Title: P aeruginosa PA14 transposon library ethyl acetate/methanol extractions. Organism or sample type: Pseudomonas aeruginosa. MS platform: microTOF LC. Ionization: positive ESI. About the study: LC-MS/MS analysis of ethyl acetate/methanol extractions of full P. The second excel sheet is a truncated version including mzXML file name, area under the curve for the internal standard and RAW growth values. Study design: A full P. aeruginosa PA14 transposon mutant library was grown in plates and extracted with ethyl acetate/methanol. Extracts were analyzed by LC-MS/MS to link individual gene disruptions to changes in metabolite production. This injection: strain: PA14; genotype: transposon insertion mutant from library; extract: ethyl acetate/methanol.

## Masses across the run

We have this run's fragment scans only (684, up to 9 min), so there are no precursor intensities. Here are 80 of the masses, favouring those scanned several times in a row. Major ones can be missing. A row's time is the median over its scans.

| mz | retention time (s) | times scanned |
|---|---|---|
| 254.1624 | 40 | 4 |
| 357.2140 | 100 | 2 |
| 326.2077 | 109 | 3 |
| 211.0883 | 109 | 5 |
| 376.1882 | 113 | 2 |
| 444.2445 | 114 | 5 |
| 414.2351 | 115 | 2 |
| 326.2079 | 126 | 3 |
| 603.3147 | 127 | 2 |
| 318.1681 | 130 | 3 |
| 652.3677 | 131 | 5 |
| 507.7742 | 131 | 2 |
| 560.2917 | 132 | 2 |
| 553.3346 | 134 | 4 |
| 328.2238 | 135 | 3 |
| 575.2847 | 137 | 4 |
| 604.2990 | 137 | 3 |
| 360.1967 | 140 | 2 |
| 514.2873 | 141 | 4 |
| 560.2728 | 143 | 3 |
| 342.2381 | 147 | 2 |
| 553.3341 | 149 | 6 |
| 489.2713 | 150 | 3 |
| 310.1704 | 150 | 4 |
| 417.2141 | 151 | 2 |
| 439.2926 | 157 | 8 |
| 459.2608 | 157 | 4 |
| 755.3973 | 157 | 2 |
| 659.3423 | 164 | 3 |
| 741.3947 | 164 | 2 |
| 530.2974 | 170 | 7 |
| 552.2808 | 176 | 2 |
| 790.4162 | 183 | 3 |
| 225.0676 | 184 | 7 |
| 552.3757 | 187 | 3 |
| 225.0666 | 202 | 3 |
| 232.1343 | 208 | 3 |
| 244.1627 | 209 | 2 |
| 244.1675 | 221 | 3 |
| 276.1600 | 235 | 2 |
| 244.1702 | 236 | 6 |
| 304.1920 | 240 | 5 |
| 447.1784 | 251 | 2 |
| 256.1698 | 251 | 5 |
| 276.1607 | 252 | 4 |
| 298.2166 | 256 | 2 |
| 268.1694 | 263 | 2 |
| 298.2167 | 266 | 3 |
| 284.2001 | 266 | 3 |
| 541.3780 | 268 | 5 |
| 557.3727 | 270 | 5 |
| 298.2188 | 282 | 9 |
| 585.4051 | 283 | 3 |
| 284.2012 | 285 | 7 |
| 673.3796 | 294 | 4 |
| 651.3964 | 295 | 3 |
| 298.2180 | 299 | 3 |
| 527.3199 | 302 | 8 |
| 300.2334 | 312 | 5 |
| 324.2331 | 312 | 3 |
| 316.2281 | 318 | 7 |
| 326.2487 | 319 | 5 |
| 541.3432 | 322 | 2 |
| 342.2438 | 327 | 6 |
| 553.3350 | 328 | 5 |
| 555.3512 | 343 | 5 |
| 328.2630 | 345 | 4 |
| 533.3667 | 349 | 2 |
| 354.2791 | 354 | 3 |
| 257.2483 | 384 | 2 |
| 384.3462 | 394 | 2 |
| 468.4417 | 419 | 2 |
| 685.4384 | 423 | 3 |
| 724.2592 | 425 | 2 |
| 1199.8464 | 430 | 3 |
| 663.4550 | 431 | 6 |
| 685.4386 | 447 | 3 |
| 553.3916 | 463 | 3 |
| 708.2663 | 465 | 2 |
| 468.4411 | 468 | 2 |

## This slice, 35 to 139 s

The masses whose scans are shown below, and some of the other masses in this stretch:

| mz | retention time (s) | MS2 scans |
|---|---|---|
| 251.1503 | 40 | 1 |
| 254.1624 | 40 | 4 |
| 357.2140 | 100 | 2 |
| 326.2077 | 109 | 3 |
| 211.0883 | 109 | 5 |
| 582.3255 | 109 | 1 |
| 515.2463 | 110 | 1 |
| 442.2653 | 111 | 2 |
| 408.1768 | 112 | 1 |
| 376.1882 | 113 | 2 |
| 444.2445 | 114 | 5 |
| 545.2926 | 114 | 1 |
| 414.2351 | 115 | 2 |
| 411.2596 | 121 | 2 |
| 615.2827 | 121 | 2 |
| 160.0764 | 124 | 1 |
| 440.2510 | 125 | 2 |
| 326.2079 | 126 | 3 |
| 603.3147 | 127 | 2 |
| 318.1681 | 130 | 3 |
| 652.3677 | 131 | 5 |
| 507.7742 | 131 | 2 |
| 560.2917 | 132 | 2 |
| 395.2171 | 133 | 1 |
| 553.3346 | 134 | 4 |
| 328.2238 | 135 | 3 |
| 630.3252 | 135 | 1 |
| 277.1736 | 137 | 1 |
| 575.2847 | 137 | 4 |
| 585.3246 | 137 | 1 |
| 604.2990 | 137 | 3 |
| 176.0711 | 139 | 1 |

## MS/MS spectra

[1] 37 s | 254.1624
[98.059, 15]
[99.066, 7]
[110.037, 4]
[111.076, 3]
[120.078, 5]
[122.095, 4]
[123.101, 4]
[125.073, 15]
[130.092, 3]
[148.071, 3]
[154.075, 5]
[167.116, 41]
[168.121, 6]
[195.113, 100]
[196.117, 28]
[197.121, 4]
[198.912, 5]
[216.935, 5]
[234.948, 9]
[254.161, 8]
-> Tentatively Verpacamide A, NC(N)=NCCCC1NC(=O)C2CCCN2C1=O or a related isomer (C11H19N5O2, [M+H]+). Estimated probability 0.65.
Peak formulas, by exact mass:
98.059: C5H8NO+ (loss of C6H12N4O)
120.078: C3H10N3O2+ (loss of C8H10N2)
195.113: C10H15N2O2+ (loss of CH5N3)
254.161: C11H20N5O2+ (precursor)

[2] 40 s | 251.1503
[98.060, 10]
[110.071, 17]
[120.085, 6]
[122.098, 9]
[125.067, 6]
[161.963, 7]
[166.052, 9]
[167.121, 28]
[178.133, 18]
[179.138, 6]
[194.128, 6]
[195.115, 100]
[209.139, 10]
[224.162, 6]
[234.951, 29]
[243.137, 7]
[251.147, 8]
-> C12H19N4O2+; most likely C12H18N4O2 as [M+H]+. No structure assigned. This scan alone may not settle the call. Estimated probability 0.73.
Peak formulas, by exact mass:
98.060: C5H8NO+ (loss of C7H11N3O)
110.071: C5H8N3+ (loss of C7H11NO2)
122.098: C8H12N+ (loss of C4H7N3O2)
178.133: C10H16N3+ (loss of C2H3NO2)
194.128: C10H16N3O+ (loss of C2H3NO)
195.115: C10H15N2O2+ (loss of C2H4N2)
209.139: C10H17N4O+ (loss of C2H2O)
Ranked candidates for C12H18N4O2 [M+H]+:
30% Cyclo(histidyl-leucyl), CC(C)CC1NC(=O)C(Cc2cnc[nH]2)NC1=O
70% something else

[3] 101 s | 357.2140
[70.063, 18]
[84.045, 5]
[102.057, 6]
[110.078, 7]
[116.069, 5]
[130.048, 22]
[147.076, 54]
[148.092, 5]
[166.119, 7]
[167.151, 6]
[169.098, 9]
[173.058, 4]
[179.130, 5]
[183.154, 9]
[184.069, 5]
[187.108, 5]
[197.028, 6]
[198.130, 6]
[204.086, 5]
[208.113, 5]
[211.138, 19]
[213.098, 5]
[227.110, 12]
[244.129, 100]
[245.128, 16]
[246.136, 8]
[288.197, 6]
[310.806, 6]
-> Tentative composition C16H29N4O5+. Estimated probability 0.58.
Peak formulas, by exact mass:
84.045: C4H6NO+
147.076: C5H11N2O3+
166.119: C5H16N3O3+ (loss of C11H13NO2)
169.098: C8H13N2O2+ (loss of C8H16N2O3)
187.108: C8H15N2O3+ (loss of C8H14N2O2)
198.130: C14H16N+
204.086: C8H14NO5+ (loss of C8H15N3)
208.113: C15H14N+
211.138: C6H19N4O4+ (loss of C10H10O)
213.098: C8H13N4O3+ (loss of C8H16O2)
244.129: C10H18N3O4+ (loss of C6H11NO)
245.128: C14H17N2O2+
Ranked candidates for C16H28N4O5 [M+H]+:
21% Ile-Pro-Gln, CCC(C)C(N)C(=O)N1CCCC1C(=O)NC(CCC(N)=O)C(=O)O
7% Leu-Pro-Gln, CC(C)CC(N)C(=O)N1CCCC1C(=O)NC(CCC(N)=O)C(=O)O
72% something else

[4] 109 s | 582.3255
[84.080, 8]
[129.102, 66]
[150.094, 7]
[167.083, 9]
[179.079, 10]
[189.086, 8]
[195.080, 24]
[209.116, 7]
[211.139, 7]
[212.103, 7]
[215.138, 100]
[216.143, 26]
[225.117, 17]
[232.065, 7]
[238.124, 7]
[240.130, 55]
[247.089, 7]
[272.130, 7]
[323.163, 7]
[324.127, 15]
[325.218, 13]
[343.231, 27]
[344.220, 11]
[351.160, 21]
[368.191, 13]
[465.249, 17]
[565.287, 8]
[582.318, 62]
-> C26H44N7O8+; most likely C26H43N7O8 as [M+H]+. No structure assigned. This scan alone may not settle the call. Estimated probability 0.89.
Peak formulas, by exact mass:
84.080: C5H10N+
129.102: C6H13N2O+
167.083: C8H11N2O2+
195.080: C14H11O+
211.139: C6H19N4O4+
212.103: C9H14N3O3+
215.138: C10H19N2O3+
225.117: C6H17N4O5+
240.130: C6H18N5O5+
323.163: C16H23N2O5+
351.160: C11H23N6O7+
582.318: C26H44N7O8+ (precursor)

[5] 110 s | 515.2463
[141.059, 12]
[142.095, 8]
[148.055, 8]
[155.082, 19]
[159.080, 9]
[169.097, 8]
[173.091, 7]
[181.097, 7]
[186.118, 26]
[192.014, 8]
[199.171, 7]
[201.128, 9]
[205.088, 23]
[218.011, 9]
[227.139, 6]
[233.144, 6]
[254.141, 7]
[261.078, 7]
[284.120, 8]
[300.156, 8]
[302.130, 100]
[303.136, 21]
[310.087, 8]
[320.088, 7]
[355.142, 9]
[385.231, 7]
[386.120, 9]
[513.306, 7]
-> C21H35N6O9+; most likely C21H34N6O9 as [M+H]+. No structure assigned. This scan alone may not settle the call. Estimated probability 0.77.
Peak formulas, by exact mass:
155.082: C7H11N2O2+
159.080: C11H11O+
169.097: C8H13N2O2+
181.097: C9H13N2O2+
199.171: C12H23O2+
201.128: C14H17O+
227.139: C11H19N2O3+
284.120: C7H18N5O7+
300.156: C13H22N3O5+
302.130: C7H20N5O8+
310.087: C9H16N3O9+
386.120: C15H20N3O9+ (loss of C6H15N3)
Ranked candidates for C21H34N6O9 [M+H]+:
15% CC(C)C(NC(=O)C(N)CC(N)=O)C(=O)N1CCCC1C(=O)NCC(=O)NC(CCC(=O)O)C(=O)O (in silico)
85% something else

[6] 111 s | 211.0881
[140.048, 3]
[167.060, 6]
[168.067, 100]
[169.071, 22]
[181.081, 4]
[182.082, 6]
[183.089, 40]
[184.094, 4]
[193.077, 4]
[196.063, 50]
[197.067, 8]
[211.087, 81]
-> [M+H]+ of C13H10N2O, probably Pyocyanin, C[n+]1c2ccccc2nc2c([O-])cccc21. Estimated probability 0.89.
Peak formulas, by exact mass:
167.060: C11H7N2+ (loss of C2H4O)
193.077: C13H9N2+ (loss of H2O)
211.087: C13H11N2O+ (precursor)
Ranked candidates for C13H10N2O [M+H]+:
89% Pyocyanin, C[n+]1c2ccccc2nc2c([O-])cccc21
11% something else

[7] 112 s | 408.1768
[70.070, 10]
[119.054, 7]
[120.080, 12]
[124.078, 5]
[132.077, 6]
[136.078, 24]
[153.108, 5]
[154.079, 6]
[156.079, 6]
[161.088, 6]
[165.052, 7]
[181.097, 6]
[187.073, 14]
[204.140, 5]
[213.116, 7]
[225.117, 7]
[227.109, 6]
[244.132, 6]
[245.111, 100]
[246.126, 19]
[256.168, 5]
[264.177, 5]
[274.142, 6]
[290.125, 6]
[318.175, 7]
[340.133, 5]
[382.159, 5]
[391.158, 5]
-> Tentative composition C19H26N3O7+. Estimated probability 0.58.
Peak formulas, by exact mass:
120.080: C8H10N+
132.077: C4H10N3O2+
136.078: C8H10NO+
156.079: C11H10N+
165.052: C4H9N2O5+
181.097: C9H13N2O2+
187.073: C7H11N2O4+
204.140: C13H18NO+
227.109: C15H15O2+ (loss of C4H11N3O5)
245.111: C10H17N2O5+ (loss of C9H9NO2)
340.133: C18H18N3O4+
382.159: C17H24N3O7+ (loss of C2H2)
Ranked candidates for C19H25N3O7 [M+H]+:
21% Tyr-Pro-Glu, NC(Cc1ccc(O)cc1)C(=O)N1CCCC1C(=O)NC(CCC(=O)O)C(=O)O
5% Tyr-Glu-Pro, NC(Cc1ccc(O)cc1)C(=O)NC(CCC(=O)O)C(=O)N1CCCC1C(=O)O
74% something else

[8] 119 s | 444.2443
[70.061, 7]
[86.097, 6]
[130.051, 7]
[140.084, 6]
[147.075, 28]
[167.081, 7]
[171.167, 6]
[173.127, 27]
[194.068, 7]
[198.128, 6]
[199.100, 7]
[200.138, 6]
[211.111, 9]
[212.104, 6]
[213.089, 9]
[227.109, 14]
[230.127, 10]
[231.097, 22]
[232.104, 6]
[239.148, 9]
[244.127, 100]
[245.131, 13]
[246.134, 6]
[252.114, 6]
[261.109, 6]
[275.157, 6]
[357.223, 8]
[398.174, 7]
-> C19H34N5O7+; most likely C19H33N5O7 as [M+H]+. No structure assigned. This scan alone may not settle the call. Estimated probability 0.83.
Peak formulas, by exact mass:
86.097: C5H12N+
130.051: C5H8NO3+
147.075: C5H11N2O3+
167.081: C8H11N2O2+
198.128: C14H16N+
200.138: C9H18N3O2+
211.111: C15H15O+
212.104: C9H14N3O3+
227.109: C15H15O2+
231.097: C9H15N2O5+
232.104: C7H14N5O4+
261.109: C10H17N2O6+ (loss of C9H17N3O)

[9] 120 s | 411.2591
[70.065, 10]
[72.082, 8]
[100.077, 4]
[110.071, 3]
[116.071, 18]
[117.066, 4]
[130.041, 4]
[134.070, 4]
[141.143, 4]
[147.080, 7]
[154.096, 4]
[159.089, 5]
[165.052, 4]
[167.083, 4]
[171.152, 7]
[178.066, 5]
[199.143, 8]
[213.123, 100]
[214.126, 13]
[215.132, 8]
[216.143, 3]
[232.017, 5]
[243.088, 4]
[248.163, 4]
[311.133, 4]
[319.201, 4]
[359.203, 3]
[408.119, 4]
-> Tentatively CC(C)C(N)C(=O)NC(C(=O)N1CCCC1C(=O)N1CCCC1C(=O)O)C(C)C or a related isomer (C20H34N4O5, [M+H]+). Estimated probability 0.59. Likely class: Polypeptides. This scan alone may not settle the call.
Peak formulas, by exact mass:
70.065: C4H8N+
72.082: C4H10N+
116.071: C5H10NO2+
147.080: C10H11O+
154.096: C7H12N3O+
159.089: C5H11N4O2+
178.066: C13H8N+
199.143: C10H19N2O2+
213.123: C10H17N2O3+ (loss of C10H18N2O2)

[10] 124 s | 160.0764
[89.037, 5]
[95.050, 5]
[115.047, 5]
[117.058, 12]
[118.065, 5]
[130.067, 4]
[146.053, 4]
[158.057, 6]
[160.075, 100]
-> C10H10NO+; most likely C10H9NO as [M+H]+. No structure assigned. Estimated probability 0.87.
Peak formulas, by exact mass:
89.037: C7H5+ (loss of C3H5NO)
95.050: C6H7O+ (loss of C4H3N)
118.065: C8H8N+ (loss of C2H2O)
130.067: C9H8N+ (loss of CH2O)
160.075: C10H10NO+ (precursor)
Ranked candidates for C10H9NO [M+H]+:
12% 5,6-dihydrocyclohepta[c]pyridin-7-one, O=C1C=Cc2cnccc2CC1
3% 5,6-dihydro-1H-cyclopenta[e]pyrrolizin-7-one, O=C1CCn2c1cc1c2C=CC1
85% something else

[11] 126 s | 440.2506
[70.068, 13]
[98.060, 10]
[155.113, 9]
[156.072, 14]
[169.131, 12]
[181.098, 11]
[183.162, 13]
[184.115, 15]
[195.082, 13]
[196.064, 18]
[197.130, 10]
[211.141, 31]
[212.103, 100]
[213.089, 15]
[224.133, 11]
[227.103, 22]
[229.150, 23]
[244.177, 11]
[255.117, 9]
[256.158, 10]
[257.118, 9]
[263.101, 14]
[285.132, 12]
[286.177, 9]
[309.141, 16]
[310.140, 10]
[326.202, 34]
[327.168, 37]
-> C20H34N5O6+; most likely C20H33N5O6 as [M+H]+. No structure assigned. This scan alone may not settle the call. Estimated probability 0.90.
Peak formulas, by exact mass:
98.060: C5H8NO+
181.098: C9H13N2O2+
195.082: C14H11O+
197.130: C10H17N2O2+
211.141: C6H19N4O4+
212.103: C9H14N3O3+
224.133: C6H18N5O4+
227.103: C10H15N2O4+
244.177: C10H22N5O2+ (loss of C10H12O4)
285.132: C14H21O6+ (loss of C6H13N5)
286.177: C13H24N3O4+ (loss of C7H10N2O2)
309.141: C15H21N2O5+ (loss of C5H13N3O)
310.140: C14H20N3O5+ (loss of C6H14N2O)
326.202: C11H28N5O6+ (loss of C9H6)
Ranked candidates for C20H33N5O6 [M+H]+:
5% CCC(C)C(N)C(=O)N1CCCC1C(=O)NC(CC(N)=O)C(=O)N1CCCC1C(=O)O (in silico)
5% CC(C)CC(N)C(=O)N1CCCC1C(=O)NC(CC(N)=O)C(=O)N1CCCC1C(=O)O (in silico)
90% something else

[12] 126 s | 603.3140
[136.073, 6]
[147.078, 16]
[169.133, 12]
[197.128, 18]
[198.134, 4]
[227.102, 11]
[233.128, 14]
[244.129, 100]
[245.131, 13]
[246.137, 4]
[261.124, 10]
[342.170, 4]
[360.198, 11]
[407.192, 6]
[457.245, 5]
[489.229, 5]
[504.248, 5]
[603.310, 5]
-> [M+H]+ of C29H42N6O8; probably CC(C)C(N)C(=O)N1CCCC1C(=O)NC(Cc1ccc(O)cc1)C(=O)N1CCCC1C(=O)NC(CCC(N)=O)C(=O)O or a near isomer. Estimated probability 0.76.
Peak formulas, by exact mass:
147.078: C5H11N2O3+
169.133: C9H17N2O+
197.128: C10H17N2O2+
233.128: C13H17N2O2+
244.129: C10H18N3O4+
261.124: C14H17N2O3+
504.248: C24H34N5O7+ (loss of C5H9NO)
603.310: C29H43N6O8+ (precursor)

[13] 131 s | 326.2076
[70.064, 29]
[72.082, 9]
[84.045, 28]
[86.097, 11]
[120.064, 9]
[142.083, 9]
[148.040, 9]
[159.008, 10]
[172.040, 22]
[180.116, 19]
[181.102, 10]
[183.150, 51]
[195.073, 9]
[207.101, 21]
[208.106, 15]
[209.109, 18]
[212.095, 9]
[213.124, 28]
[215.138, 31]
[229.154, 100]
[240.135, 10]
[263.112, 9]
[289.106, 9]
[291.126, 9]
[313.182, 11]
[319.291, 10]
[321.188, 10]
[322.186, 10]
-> C16H28N3O4+; most likely C16H27N3O4 as [M+H]+. No structure assigned. This scan alone may not settle the call. Estimated probability 0.72.
Peak formulas, by exact mass:
70.064: C4H8N+
72.082: C4H10N+
84.045: C4H6NO+
86.097: C5H12N+
120.064: C4H10NO3+
148.040: C8H6NO2+
172.040: C10H6NO2+
181.102: C14H13+
183.150: C10H19N2O+ (loss of C6H9NO3)
207.101: C12H15O3+ (loss of C4H13N3O)
208.106: C10H14N3O2+ (loss of C6H14O2)
209.109: C14H13N2+
213.124: C10H17N2O3+ (loss of C6H11NO)
215.138: C10H19N2O3+ (loss of C6H9NO)
229.154: C11H21N2O3+ (loss of C5H7NO)
Ranked candidates for C16H27N3O4 [M+H]+:
29% Ile-Pro-Pro, CCC(C)C(N)C(=O)N1CCCC1C(=O)N1CCCC1C(=O)O
27% Leu-Pro-Pro, CC(C)CC(N)C(=O)N1CCCC1C(=O)N1CCCC1C(=O)O
44% something else

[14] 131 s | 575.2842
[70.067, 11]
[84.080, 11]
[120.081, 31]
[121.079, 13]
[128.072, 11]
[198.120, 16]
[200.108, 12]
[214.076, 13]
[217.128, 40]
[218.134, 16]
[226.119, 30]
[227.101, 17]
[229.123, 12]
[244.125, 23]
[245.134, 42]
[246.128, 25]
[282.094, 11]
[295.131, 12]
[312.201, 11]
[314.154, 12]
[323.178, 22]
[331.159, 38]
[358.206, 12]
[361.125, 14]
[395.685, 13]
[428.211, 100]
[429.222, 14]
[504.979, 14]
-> [M+H]+ of C27H38N6O8; probably NC(=O)CCC(NC(=O)C1CCCN1C(=O)C1CCCN1C(=O)C(N)Cc1ccccc1)C(=O)NC(CO)C(=O)O or a near isomer. This scan alone may not settle the call. Estimated probability 0.71.
Peak formulas, by exact mass:
70.067: C4H8N+
84.080: C5H10N+
120.081: C8H10N+
128.072: C6H10NO2+
200.108: C13H14NO+
217.128: C8H17N4O3+
226.119: C10H16N3O3+
244.125: C5H18N5O6+
246.128: C18H16N+

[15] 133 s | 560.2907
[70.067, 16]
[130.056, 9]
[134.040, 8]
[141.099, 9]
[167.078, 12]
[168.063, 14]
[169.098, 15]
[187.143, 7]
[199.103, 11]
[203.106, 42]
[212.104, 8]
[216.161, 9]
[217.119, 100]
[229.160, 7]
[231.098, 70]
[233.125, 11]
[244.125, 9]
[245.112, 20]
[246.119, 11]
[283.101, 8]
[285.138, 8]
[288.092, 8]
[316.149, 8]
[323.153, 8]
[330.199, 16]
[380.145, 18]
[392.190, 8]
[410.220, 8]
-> C24H42N5O10+; most likely C24H41N5O10 as [M+H]+. No structure assigned. This scan alone may not settle the call. Estimated probability 0.92.
Peak formulas, by exact mass:
70.067: C4H8N+
169.098: C8H13N2O2+
187.143: C9H19N2O2+
199.103: C4H15N4O5+
203.106: C13H15O2+
212.104: C9H14N3O3+
216.161: C11H22NO3+
217.119: C9H17N2O4+
229.160: C16H21O+
231.098: C9H15N2O5+
233.125: C8H17N4O4+
244.125: C5H18N5O6+
245.112: C10H17N2O5+
246.119: C8H16N5O4+
323.153: C11H23N4O7+
380.145: C12H22N5O9+ (loss of C12H20O)
392.190: C17H30NO9+ (loss of C7H12N4O)
Ranked candidates for C24H41N5O10 [M+H]+:
11% CCC(C)C(NC(=O)C(CCC(=O)O)NC(=O)C(N)C(C)O)C(=O)N1CCCC1C(=O)NC(C(=O)O)C(C)O (in silico)
7% CC(C)CC(NC(=O)C(CCC(=O)O)NC(=O)C(N)C(C)O)C(=O)N1CCCC1C(=O)NC(C(=O)O)C(C)O (in silico)
82% something else

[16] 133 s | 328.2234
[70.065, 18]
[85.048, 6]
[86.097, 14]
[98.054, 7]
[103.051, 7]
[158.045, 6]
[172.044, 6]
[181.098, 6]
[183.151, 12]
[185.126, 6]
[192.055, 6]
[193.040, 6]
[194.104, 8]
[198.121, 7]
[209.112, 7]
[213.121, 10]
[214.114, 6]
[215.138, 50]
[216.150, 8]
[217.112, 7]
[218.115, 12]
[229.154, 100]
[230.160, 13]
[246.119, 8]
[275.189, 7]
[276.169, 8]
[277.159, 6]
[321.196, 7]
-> C16H30N3O4+; most likely C16H29N3O4 as [M+H]+. No structure assigned. Estimated probability 0.70.
Peak formulas, by exact mass:
70.065: C4H8N+
86.097: C5H12N+
103.051: C3H7N2O2+
158.045: C6H8NO4+ (loss of C10H22N2)
181.098: C9H13N2O2+ (loss of C7H17NO2)
183.151: C10H19N2O+ (loss of C6H11NO3)
213.121: C10H17N2O3+ (loss of C6H13NO)
215.138: C10H19N2O3+ (loss of C6H11NO)
216.150: C13H18N3+
229.154: C11H21N2O3+ (loss of C5H9NO)
276.169: C15H22N3O2+
Ranked candidates for C16H29N3O4 [M+H]+:
15% Diprotin B, CC(C)CC(NC(=O)C1CCCN1C(=O)C(N)C(C)C)C(=O)O
14% CCC(C)C(NC(=O)C1CCCN1C(=O)C(N)C(C)C)C(=O)O
12% Ile-Pro-Val, CCC(C)C(N)C(=O)N1CCCC1C(=O)NC(C(=O)O)C(C)C
59% something else

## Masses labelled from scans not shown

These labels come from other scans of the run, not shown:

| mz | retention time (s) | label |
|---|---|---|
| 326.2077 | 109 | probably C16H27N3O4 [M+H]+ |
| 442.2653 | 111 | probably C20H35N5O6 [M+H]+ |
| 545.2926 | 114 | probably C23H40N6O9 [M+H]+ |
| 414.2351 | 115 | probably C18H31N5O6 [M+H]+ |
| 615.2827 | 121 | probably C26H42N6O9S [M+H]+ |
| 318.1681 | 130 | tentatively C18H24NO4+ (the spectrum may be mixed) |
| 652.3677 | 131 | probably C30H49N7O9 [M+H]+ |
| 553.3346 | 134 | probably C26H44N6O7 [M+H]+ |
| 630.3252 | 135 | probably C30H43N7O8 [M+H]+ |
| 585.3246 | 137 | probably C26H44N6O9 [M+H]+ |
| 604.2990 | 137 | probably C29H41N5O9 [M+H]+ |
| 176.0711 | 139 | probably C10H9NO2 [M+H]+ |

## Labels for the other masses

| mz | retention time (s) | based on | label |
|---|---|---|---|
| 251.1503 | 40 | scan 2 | probably C12H18N4O2 [M+H]+ |
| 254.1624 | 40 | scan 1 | tentatively Verpacamide A or an isomer, C11H19N5O2 [M+H]+ |
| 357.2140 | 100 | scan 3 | tentatively C16H29N4O5+ |
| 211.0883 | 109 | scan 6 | likely Pyocyanin, C13H10N2O [M+H]+ |
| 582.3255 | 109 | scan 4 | probably C26H43N7O8 [M+H]+ |
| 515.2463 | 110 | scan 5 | probably C21H34N6O9 [M+H]+ |
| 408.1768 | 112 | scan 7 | tentatively C19H26N3O7+ |
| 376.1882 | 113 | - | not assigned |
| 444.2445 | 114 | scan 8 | probably C19H33N5O7 [M+H]+ |
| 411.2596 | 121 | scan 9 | tentatively CC(C)C(N)C(=O)NC(C(=O)N1CCCC1C(=O)N1CCCC1C(=O)O)C(C)C or an isomer, C20H34N4O5 [M+H]+ |
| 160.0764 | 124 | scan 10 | probably C10H9NO [M+H]+ |
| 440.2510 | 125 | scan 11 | probably C20H33N5O6 [M+H]+ |
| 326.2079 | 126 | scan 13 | probably C16H27N3O4 [M+H]+ |
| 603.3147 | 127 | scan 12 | likely CC(C)C(N)C(=O)N1CCCC1C(=O)NC(Cc1ccc(O)cc1)C(=O)N1CCCC1C(=O)NC(CCC(N)=O)C(=O)O or an isomer, C29H42N6O8 [M+H]+ |
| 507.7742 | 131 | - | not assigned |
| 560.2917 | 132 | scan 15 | probably C24H41N5O10 [M+H]+ |
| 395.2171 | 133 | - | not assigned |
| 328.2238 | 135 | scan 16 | probably C16H29N3O4 [M+H]+ |
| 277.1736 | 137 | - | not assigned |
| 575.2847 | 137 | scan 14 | likely NC(=O)CCC(NC(=O)C1CCCN1C(=O)C1CCCN1C(=O)C(N)Cc1ccccc1)C(=O)NC(CO)C(=O)O or an isomer, C27H38N6O8 [M+H]+ |